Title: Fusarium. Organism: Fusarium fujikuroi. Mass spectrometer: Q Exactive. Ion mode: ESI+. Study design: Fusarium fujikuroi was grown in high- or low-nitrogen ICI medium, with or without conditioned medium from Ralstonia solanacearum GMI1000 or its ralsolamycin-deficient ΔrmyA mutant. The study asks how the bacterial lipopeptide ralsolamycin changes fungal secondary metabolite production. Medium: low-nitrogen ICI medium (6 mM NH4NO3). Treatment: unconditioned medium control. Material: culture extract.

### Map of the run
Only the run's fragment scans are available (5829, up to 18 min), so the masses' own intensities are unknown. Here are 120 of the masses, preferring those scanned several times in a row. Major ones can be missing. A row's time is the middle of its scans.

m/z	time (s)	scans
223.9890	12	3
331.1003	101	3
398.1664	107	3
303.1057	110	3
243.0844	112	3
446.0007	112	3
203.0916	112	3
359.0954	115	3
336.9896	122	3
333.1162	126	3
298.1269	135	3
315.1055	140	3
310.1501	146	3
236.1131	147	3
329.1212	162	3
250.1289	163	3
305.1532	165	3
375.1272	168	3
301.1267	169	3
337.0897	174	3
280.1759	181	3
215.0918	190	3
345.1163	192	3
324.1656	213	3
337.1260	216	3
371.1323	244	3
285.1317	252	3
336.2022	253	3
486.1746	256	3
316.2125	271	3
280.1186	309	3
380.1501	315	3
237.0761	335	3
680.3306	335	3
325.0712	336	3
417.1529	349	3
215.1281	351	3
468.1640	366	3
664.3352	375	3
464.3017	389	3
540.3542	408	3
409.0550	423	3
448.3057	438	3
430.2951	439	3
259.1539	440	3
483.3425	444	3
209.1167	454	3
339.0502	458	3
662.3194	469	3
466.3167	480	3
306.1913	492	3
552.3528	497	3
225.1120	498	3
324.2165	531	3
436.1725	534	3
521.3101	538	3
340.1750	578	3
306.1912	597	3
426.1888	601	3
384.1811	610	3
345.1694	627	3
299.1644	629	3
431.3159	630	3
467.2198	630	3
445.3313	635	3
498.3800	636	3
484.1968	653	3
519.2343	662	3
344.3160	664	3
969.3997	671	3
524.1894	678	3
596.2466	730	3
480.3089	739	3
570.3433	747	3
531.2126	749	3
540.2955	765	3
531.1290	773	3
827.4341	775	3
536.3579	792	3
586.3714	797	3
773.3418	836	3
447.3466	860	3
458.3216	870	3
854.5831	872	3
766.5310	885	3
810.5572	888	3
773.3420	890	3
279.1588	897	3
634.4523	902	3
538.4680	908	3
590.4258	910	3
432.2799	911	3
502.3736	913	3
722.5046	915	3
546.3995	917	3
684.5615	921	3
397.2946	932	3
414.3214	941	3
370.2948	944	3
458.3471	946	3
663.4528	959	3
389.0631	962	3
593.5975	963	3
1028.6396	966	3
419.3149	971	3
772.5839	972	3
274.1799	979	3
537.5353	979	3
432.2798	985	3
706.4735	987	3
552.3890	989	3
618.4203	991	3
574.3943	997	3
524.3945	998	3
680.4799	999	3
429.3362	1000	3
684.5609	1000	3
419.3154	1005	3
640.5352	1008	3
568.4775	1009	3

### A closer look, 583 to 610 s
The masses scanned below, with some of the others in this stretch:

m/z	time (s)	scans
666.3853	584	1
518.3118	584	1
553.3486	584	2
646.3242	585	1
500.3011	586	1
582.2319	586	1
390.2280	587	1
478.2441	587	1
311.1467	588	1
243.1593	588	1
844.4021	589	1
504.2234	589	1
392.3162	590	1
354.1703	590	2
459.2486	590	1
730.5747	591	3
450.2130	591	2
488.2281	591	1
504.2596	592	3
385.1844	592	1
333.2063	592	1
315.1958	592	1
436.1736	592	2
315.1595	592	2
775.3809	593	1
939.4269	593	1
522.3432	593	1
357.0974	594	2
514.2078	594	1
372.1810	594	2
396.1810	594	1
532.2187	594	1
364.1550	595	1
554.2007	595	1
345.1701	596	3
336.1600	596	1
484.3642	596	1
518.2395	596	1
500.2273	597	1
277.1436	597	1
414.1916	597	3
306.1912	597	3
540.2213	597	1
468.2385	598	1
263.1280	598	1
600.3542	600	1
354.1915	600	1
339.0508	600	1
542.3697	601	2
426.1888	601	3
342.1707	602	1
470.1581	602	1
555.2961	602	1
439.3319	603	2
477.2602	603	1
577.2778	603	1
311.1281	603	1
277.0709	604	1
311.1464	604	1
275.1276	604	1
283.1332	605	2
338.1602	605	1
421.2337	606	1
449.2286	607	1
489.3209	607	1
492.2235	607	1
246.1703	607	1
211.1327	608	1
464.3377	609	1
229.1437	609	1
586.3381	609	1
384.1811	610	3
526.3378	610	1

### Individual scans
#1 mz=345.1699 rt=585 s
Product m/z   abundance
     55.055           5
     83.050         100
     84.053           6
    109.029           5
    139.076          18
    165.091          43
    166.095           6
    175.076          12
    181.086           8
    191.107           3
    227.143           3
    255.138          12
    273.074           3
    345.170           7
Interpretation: Composition C20H25O5+; not identified further. (p = 1.00).
Peak assignments: 55.055 C4H7+; 83.050 C5H7O+; 109.029 C6H5O2+; 139.076 C8H11O2+; 165.091 C10H13O2+; 175.076 C11H11O2+; 181.086 C10H13O3+; 255.138 C17H19O2+ (loss of C3H6O3); 345.170 precursor

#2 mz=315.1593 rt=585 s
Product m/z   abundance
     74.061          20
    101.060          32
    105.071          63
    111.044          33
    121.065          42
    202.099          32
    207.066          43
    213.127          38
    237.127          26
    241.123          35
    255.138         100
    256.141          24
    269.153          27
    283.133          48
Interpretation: Composition C19H23O4+; not identified further. (p = 1.00).
Peak assignments: 101.060 C5H9O2+; 105.071 C8H9+; 111.044 C6H7O2+; 121.065 C8H9O+; 202.099 C13H14O2+•; 207.066 C11H11O4+; 213.127 C15H17O+; 237.127 C17H17O+ (loss of C2H6O3); 241.123 C16H17O2+ (loss of C3H6O2); 255.138 C17H19O2+ (loss of C2H4O2); 269.153 C18H21O2+ (loss of CH2O2); 283.133 C18H19O3+ (loss of CH4O)

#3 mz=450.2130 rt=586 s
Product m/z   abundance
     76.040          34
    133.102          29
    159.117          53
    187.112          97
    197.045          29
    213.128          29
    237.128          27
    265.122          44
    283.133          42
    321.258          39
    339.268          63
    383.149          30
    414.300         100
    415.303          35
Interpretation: Best ion formula, uncertain: C23H32NO8+. A better scan would help confirm this. (p = 0.77).
Peak assignments: 133.102 C10H13+; 159.117 C12H15+; 187.112 C13H15O+; 197.045 C9H9O5+; 213.128 C15H17O+; 237.128 C17H17O+; 283.133 C18H19O3+; 383.149 C22H23O6+

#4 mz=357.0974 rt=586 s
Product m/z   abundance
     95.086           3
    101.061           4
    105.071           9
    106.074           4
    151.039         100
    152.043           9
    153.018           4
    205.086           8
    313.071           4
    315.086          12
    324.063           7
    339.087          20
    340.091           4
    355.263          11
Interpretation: C19H17O7+ fits the precursor's mass; [M+H]+ of C19H16O7. Structure not assigned.
Peak assignments: 105.071 C8H9+; 151.039 C8H7O3+; 153.018 C7H5O4+; 205.086 C12H13O3+; 313.071 C17H13O6+ (loss of C2H4O); 315.086 C17H15O6+ (loss of C2H2O); 339.087 C19H15O6+ (loss of H2O)

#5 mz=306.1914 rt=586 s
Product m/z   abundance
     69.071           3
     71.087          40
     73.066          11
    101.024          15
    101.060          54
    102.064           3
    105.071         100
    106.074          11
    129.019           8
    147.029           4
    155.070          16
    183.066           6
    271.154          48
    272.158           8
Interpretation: C14H28NO6+; most likely C14H24O6 as [M+NH4]+. No structure assigned. (p = 0.99).
Peak assignments: 71.087 C5H11+; 73.066 C4H9O+; 101.024 C4H5O3+; 101.060 C5H9O2+; 105.071 C8H9+; 129.019 C5H5O4+; 155.070 C8H11O3+; 271.154 C14H23O5+ (loss of H2O + NH3)

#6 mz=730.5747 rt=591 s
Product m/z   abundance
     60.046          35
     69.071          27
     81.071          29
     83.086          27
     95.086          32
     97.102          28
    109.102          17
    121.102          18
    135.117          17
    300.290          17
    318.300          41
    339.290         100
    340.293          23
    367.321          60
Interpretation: Composition C41H81NO7P+; not identified further. (p = 1.00). Class: Glycerophospholipids.
Peak assignments: 60.046 C2H6NO+; 69.071 C5H9+; 81.071 C6H9+; 83.086 C6H11+; 95.086 C7H11+; 97.102 C7H13+; 109.102 C8H13+; 121.102 C9H13+; 135.117 C10H15+; 300.290 C18H38NO2+; 318.300 C18H40NO3+; 339.290 C21H39O3+; 367.321 C23H43O3+

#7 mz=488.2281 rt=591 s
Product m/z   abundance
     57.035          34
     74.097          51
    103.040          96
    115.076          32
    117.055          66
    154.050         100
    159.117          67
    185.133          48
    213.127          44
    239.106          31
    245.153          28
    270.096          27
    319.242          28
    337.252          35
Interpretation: C26H34NO8+; most likely C26H33NO8 as [M+H]+. No structure assigned. (p = 0.84).
Peak assignments: 57.035 C3H5O+; 74.097 C4H12N+; 103.040 C4H7O3+; 115.076 C6H11O2+; 117.055 C5H9O3+; 154.050 C7H8NO3+; 159.117 C12H15+; 185.133 C14H17+; 213.127 C15H17O+; 245.153 C16H21O2+; 319.242 C24H31+; 337.252 C24H33O+

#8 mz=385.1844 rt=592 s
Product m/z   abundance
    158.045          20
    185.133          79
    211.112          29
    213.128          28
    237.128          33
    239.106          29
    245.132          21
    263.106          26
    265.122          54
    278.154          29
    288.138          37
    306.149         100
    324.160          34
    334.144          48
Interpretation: Reads as calcium adduct ion (CaC17H33N2O3S+). (p = 0.67)

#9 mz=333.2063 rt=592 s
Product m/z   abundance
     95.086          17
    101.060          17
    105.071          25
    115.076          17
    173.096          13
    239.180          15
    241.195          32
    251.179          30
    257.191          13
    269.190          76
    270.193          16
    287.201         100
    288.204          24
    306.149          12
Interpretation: C20H29O4+; most likely C20H28O4 as [M+H]+. No structure assigned. (p = 0.93).
Peak assignments: 95.086 C7H11+; 101.060 C5H9O2+; 105.071 C8H9+; 115.076 C6H11O2+; 173.096 C12H13O+; 239.180 C18H23+ (loss of C2H6O4); 241.195 C18H25+ (loss of C2H4O4); 251.179 C19H23+; 257.191 C18H25O+ (loss of C2H4O3); 269.190 C19H25O+ (loss of CH2O2 + H2O); 287.201 C19H27O2+ (loss of CH2O2)

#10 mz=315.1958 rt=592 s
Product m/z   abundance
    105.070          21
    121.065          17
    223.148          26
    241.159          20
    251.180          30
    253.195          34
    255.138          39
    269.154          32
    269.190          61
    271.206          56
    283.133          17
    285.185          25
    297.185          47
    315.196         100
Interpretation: Elutes with scan 9, and together they fit one molecule, C20H28O4, as [M+H]+ there and [M+H-H2O]+ here. The ion is then C20H27O3+.
Peak assignments: 105.070 C8H9+; 121.065 C8H9O+; 223.148 C17H19+ (loss of C3H8O3); 241.159 C17H21O+ (loss of C3H6O2); 251.180 C19H23+ (loss of CH2O2 + H2O); 253.195 C19H25+ (loss of CH2O3); 255.138 C17H19O2+ (loss of C3H8O); 269.154 C18H21O2+ (loss of C2H6O); 269.190 C19H25O+ (loss of CH2O2); 271.206 C19H27O+ (loss of CO2); 285.185 C19H25O2+ (loss of CH2O); 297.185 C20H25O2+ (loss of H2O); 315.196 precursor

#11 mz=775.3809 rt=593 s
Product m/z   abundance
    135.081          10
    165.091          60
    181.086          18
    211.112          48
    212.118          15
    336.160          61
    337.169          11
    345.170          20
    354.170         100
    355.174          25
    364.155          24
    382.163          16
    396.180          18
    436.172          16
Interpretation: C43H55N2O11+; most likely C43H54N2O11 as [M+H]+. No structure assigned. (p = 0.72). Class: Carboxylic acids and derivatives.
Chance of each structure for C43H54N2O11 [M+H]+: Disorazole-E2, CC=CC(O)C(C)(C)C1CC=CC2OC2C=CC(OC)Cc2nc(co2)C(=O)OC(C(C)(C)C(O)C=CC)CC=CC2OC2C=CC=Cc2nc(co2)C(=O)O1: 14%; CC=CC(O)C(C)(C)C1CC=CC2OC2C=CC=Cc2nc(co2)C(=O)OC(C(C)(C)C(=O)CCC)C(O)C=CC=CC=CC(OC)Cc2nc(co2)C(=O)O1 (in silico): 3%; none of these: 83%
Peak assignments: 135.081 C9H11O+; 165.091 C10H13O2+; 181.086 C10H13O3+; 211.112 C15H15O+; 336.160 C21H22NO3+; 337.169 C21H23NO3+•; 345.170 C20H25O5+; 354.170 C21H24NO4+; 364.155 C22H22NO4+; 382.163 C19H26O8+•; 396.180 C23H26NO5+; 436.172 C17H28N2O11+•

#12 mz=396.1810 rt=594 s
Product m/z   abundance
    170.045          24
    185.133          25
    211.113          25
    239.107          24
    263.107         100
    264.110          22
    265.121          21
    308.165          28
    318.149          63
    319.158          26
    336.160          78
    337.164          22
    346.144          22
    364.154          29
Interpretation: Composition C23H26NO5+; not identified further. (p = 0.98).
Peak assignments: 170.045 C7H8NO4+; 185.133 C14H17+; 211.113 C15H15O+; 239.107 C16H15O2+; 263.107 C18H15O2+; 308.165 C20H22NO2+ (loss of C3H4O3); 318.149 C21H20NO2+ (loss of C2H6O3); 319.158 C21H21NO2+•; 336.160 C21H22NO3+ (loss of C2H4O2); 346.144 C22H20NO3+; 364.154 C22H22NO4+ (loss of CH4O)

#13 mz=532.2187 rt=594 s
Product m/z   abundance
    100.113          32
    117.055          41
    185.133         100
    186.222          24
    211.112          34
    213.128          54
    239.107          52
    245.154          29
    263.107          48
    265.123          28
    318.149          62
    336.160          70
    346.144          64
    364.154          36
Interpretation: By mass alone: 117.055 C5H9O3+, 100.113 C6H14N+. Tentative formulas, best first: C27H34NO10+ 0.49; C28H38NO5S2+ 0.13.

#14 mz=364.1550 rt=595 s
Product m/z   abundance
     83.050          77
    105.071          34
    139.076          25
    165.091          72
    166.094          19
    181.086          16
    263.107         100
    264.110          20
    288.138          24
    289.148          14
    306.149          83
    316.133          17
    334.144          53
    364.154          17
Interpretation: Best ion formula, uncertain: C22H22NO4+. (p = 0.64).
Peak assignments: 83.050 C5H7O+; 105.071 C8H9+; 139.076 C8H11O2+; 165.091 C10H13O2+; 181.086 C10H13O3+; 263.107 C18H15O2+; 288.138 C20H18NO+ (loss of C2H4O3); 289.148 C20H19NO+•; 306.149 C20H20NO2+ (loss of C2H2O2); 316.133 C21H18NO2+ (loss of CH4O2); 334.144 C21H20NO3+ (loss of CH2O); 364.154 precursor

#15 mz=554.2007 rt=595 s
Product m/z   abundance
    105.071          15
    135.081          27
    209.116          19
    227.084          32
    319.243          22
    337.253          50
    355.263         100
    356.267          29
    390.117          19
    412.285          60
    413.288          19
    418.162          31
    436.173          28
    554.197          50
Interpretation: By mass alone: 135.081 C9H11O+, 105.071 C8H9+.

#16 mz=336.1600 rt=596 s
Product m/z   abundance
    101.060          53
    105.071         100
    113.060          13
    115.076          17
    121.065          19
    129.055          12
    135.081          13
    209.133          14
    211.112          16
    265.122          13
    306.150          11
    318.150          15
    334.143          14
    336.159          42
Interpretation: Best ion formula, uncertain: C21H22NO3+. (p = 0.61).
Peak assignments: 101.060 C5H9O2+; 105.071 C8H9+; 113.060 C6H9O2+; 115.076 C6H11O2+; 121.065 C8H9O+; 129.055 C6H9O3+; 135.081 C9H11O+; 209.133 C16H17+; 211.112 C15H15O+; 265.122 C18H17O2+ (loss of C3H5NO); 306.150 C20H20NO2+ (loss of CH2O); 318.150 C21H20NO2+ (loss of H2O); 336.159 precursor

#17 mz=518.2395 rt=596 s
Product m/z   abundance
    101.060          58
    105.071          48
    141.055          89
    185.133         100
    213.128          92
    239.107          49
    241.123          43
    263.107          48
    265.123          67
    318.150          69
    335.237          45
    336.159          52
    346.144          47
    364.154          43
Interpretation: By mass alone: 141.055 C7H9O3+, 105.071 C8H9+, 101.060 C5H9O2+.

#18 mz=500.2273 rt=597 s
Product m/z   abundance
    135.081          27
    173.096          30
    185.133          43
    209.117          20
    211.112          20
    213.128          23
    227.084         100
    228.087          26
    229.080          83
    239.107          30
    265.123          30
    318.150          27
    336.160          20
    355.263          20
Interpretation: By mass alone: 135.081 C9H11O+.

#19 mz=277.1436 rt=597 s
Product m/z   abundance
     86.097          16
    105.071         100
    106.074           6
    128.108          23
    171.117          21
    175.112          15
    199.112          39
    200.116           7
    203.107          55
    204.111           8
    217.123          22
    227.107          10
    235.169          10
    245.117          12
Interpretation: Ion C16H21O4+; neutral C16H20O4, RDBE 7; structure open.
Peak assignments: 105.071 C8H9+; 171.117 C13H15+; 175.112 C12H15O+; 199.112 C14H15O+ (loss of C2H6O3); 203.107 C13H15O2+ (loss of C3H6O2); 217.123 C14H17O2+ (loss of C2H4O2); 227.107 C15H15O2+; 245.117 C15H17O3+ (loss of CH4O)

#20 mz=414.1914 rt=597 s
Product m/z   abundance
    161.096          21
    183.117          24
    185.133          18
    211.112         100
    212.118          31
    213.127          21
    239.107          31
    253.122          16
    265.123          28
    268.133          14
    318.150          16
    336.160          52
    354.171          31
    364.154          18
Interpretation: C23H28NO6+; most likely C23H27NO6 as [M+H]+. No structure assigned. (p = 0.94).
Peak assignments: 161.096 C11H13O+; 183.117 C14H15+; 185.133 C14H17+; 211.112 C15H15O+; 213.127 C15H17O+; 239.107 C16H15O2+; 253.122 C17H17O2+; 265.123 C18H17O2+; 268.133 C17H18NO2+; 318.150 C21H20NO2+; 336.160 C21H22NO3+ (loss of C2H6O3); 354.171 C21H24NO4+ (loss of C2H4O2); 364.154 C22H22NO4+

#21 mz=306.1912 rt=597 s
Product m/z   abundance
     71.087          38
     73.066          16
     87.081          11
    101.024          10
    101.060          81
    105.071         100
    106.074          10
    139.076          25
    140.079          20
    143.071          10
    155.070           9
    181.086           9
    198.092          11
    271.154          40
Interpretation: C14H28NO6+; most likely C14H24O6 as [M+NH4]+. No structure assigned. (p = 0.95).
Peak assignments: 71.087 C5H11+; 73.066 C4H9O+; 87.081 C5H11O+; 101.024 C4H5O3+; 101.060 C5H9O2+; 105.071 C8H9+; 139.076 C8H11O2+; 143.071 C7H11O3+; 155.070 C8H11O3+; 271.154 C14H23O5+ (loss of H2O + NH3)

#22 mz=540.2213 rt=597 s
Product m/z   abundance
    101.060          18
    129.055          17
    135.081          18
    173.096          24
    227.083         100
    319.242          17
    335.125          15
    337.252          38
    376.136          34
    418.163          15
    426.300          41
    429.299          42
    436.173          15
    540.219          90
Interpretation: By mass alone: 129.055 C6H9O3+, 101.060 C5H9O2+.

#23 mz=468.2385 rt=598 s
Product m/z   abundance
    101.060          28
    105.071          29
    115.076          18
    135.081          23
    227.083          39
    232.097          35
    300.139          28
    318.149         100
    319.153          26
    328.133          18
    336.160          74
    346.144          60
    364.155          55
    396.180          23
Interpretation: Best ion formula, uncertain: C27H34NO6+. (p = 0.65).
Peak assignments: 101.060 C5H9O2+; 105.071 C8H9+; 115.076 C6H11O2+; 135.081 C9H11O+; 232.097 C13H14NO3+; 318.149 C21H20NO2+; 328.133 C19H20O5+•; 336.160 C21H22NO3+; 364.155 C22H22NO4+; 396.180 C23H26NO5+ (loss of C4H8O)

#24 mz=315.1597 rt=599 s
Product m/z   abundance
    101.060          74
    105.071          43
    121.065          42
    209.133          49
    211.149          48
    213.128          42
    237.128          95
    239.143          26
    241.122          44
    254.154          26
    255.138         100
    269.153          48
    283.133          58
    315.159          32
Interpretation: Composition C19H23O4+; not identified further. (p = 1.00).
Peak assignments: 101.060 C5H9O2+; 105.071 C8H9+; 121.065 C8H9O+; 209.133 C16H17+; 211.149 C16H19+; 213.128 C15H17O+; 237.128 C17H17O+ (loss of C2H6O3); 239.143 C17H19O+ (loss of C2H4O3); 241.122 C16H17O2+ (loss of C3H6O2); 255.138 C17H19O2+ (loss of C2H4O2); 269.153 C18H21O2+ (loss of CH2O2); 283.133 C18H19O3+ (loss of CH4O); 315.159 precursor

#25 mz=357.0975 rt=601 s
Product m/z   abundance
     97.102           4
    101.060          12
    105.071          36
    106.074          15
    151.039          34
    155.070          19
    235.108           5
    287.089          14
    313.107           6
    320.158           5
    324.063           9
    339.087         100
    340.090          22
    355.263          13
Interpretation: C19H17O7+; most likely C19H16O7 as [M+H]+. No structure assigned. (p = 0.83).
Peak assignments: 101.060 C5H9O2+; 105.071 C8H9+; 151.039 C8H7O3+; 155.070 C8H11O3+; 313.107 C18H17O5+ (loss of CO2); 339.087 C19H15O6+ (loss of H2O)

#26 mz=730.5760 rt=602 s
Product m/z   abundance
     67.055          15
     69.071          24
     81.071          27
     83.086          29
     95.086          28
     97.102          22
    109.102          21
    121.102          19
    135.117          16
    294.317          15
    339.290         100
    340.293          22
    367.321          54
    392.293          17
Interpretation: Composition C41H81NO7P+; not identified further. (p = 1.00). Class: Glycerophospholipids.
Peak assignments: 67.055 C5H7+; 69.071 C5H9+; 81.071 C6H9+; 83.086 C6H11+; 95.086 C7H11+; 97.102 C7H13+; 109.102 C8H13+; 121.102 C9H13+; 135.117 C10H15+; 294.317 C20H40N+; 339.290 C21H39O3+; 367.321 C23H43O3+; 392.293 C20H43NO4P+

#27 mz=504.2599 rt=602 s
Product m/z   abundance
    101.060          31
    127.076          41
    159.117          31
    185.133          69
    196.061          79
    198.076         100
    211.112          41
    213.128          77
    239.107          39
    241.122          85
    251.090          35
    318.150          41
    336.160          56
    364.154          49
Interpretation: C27H38NO8+; most likely C27H37NO8 as [M+H]+. No structure assigned. (p = 0.91).
Peak assignments: 101.060 C5H9O2+; 127.076 C7H11O2+; 159.117 C12H15+; 185.133 C14H17+; 196.061 C9H10NO4+; 198.076 C9H12NO4+; 211.112 C15H15O+; 213.128 C15H17O+; 239.107 C16H15O2+; 241.122 C16H17O2+; 364.154 C19H24O7+•

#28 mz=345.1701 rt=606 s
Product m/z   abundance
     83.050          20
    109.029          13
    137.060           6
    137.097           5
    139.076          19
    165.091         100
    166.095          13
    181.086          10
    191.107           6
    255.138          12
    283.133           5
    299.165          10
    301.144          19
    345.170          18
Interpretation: Composition C20H25O5+; not identified further. (p = 0.99).
Peak assignments: 83.050 C5H7O+; 109.029 C6H5O2+; 137.060 C8H9O2+; 137.097 C9H13O+; 139.076 C8H11O2+; 165.091 C10H13O2+; 181.086 C10H13O3+; 191.107 C12H15O2+; 255.138 C17H19O2+ (loss of C3H6O3); 283.133 C18H19O3+ (loss of C2H6O2); 299.165 C19H23O3+ (loss of CH2O2); 301.144 C18H21O4+ (loss of C2H4O); 345.170 precursor

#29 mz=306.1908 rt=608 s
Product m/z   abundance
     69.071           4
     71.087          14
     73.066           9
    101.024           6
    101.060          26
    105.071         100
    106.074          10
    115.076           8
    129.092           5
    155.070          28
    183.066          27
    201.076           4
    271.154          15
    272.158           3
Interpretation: C14H28NO6+; most likely C14H24O6 as [M+NH4]+. No structure assigned. (p = 0.96).
Peak assignments: 71.087 C5H11+; 73.066 C4H9O+; 101.024 C4H5O3+; 101.060 C5H9O2+; 105.071 C8H9+; 115.076 C6H11O2+; 129.092 C7H13O2+; 155.070 C8H11O3+; 271.154 C14H23O5+ (loss of H2O + NH3)

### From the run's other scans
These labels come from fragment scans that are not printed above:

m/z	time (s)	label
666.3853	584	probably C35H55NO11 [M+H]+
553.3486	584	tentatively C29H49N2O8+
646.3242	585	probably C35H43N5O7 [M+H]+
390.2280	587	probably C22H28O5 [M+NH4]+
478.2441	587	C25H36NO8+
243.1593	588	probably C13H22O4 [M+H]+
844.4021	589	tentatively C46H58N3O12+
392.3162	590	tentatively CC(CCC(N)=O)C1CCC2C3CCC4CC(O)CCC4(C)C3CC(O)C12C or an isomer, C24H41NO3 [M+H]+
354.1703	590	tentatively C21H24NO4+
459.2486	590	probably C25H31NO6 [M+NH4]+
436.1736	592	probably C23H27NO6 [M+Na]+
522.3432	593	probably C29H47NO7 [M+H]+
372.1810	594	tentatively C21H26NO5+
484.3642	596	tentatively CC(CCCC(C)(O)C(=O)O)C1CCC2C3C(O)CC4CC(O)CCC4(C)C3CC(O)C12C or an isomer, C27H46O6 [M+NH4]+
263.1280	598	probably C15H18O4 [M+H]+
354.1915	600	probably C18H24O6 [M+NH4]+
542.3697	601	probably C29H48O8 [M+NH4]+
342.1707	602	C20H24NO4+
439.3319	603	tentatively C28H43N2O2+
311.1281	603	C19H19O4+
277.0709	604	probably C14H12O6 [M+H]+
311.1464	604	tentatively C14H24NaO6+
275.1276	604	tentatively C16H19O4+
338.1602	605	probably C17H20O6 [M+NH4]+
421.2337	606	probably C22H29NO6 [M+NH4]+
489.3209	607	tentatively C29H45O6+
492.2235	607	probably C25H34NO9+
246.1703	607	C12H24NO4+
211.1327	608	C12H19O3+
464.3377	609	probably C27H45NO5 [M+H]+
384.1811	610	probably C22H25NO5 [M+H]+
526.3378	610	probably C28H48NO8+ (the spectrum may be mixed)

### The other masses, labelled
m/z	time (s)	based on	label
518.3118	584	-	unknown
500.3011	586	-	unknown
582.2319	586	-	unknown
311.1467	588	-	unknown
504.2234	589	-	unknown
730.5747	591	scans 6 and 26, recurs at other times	C41H81NO7P+ (perhaps background, or a peak's tail)
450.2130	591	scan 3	tentatively C23H32NO8+
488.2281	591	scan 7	probably C26H33NO8 [M+H]+
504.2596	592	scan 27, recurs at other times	probably C27H37NO8 [M+H]+ (perhaps background, or a peak's tail)
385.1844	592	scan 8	probably a calcium adduct ion
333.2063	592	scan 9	probably C20H28O4 [M+H]+
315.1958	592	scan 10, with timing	probably [M+H-H2O]+ of the molecule that gives 333.2063 (C20H28O4)
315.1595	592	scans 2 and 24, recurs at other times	C19H23O4+ (perhaps background, or a peak's tail)
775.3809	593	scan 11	probably C43H54N2O11 [M+H]+
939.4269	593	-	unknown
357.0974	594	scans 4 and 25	probably C19H16O7 [M+H]+
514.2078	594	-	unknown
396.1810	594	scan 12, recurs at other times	C23H26NO5+ (perhaps background, or a peak's tail)
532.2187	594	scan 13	unknown
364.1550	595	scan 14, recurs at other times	tentatively C22H22NO4+ (perhaps background, or a peak's tail)
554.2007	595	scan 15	unknown
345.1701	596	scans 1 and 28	C20H25O5+
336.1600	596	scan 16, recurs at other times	tentatively C21H22NO3+ (perhaps background, or a peak's tail)
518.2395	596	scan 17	unknown
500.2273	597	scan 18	unknown
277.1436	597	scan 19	C16H21O4+
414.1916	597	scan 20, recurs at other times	probably C23H27NO6 [M+H]+ (perhaps background, or a peak's tail)
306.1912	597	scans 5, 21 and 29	probably C14H24O6 [M+NH4]+
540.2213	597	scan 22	unknown
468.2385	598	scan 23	tentatively C27H34NO6+
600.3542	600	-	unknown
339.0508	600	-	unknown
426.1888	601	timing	probably [M+Na]+ of the molecule that gives 421.2337 (C22H29NO6)
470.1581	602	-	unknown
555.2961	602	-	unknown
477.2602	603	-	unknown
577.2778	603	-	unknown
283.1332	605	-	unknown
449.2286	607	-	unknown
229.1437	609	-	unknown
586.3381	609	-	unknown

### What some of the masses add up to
- At 592 s, 2 masses probably come from one molecule, C20H28O4: 333.2063 [M+H]+ and 315.1958 [M+H-H2O]+.
- At 606 s, 2 masses probably come from one molecule, C22H29NO6: 421.2337 [M+NH4]+ and 426.1888 [M+Na]+.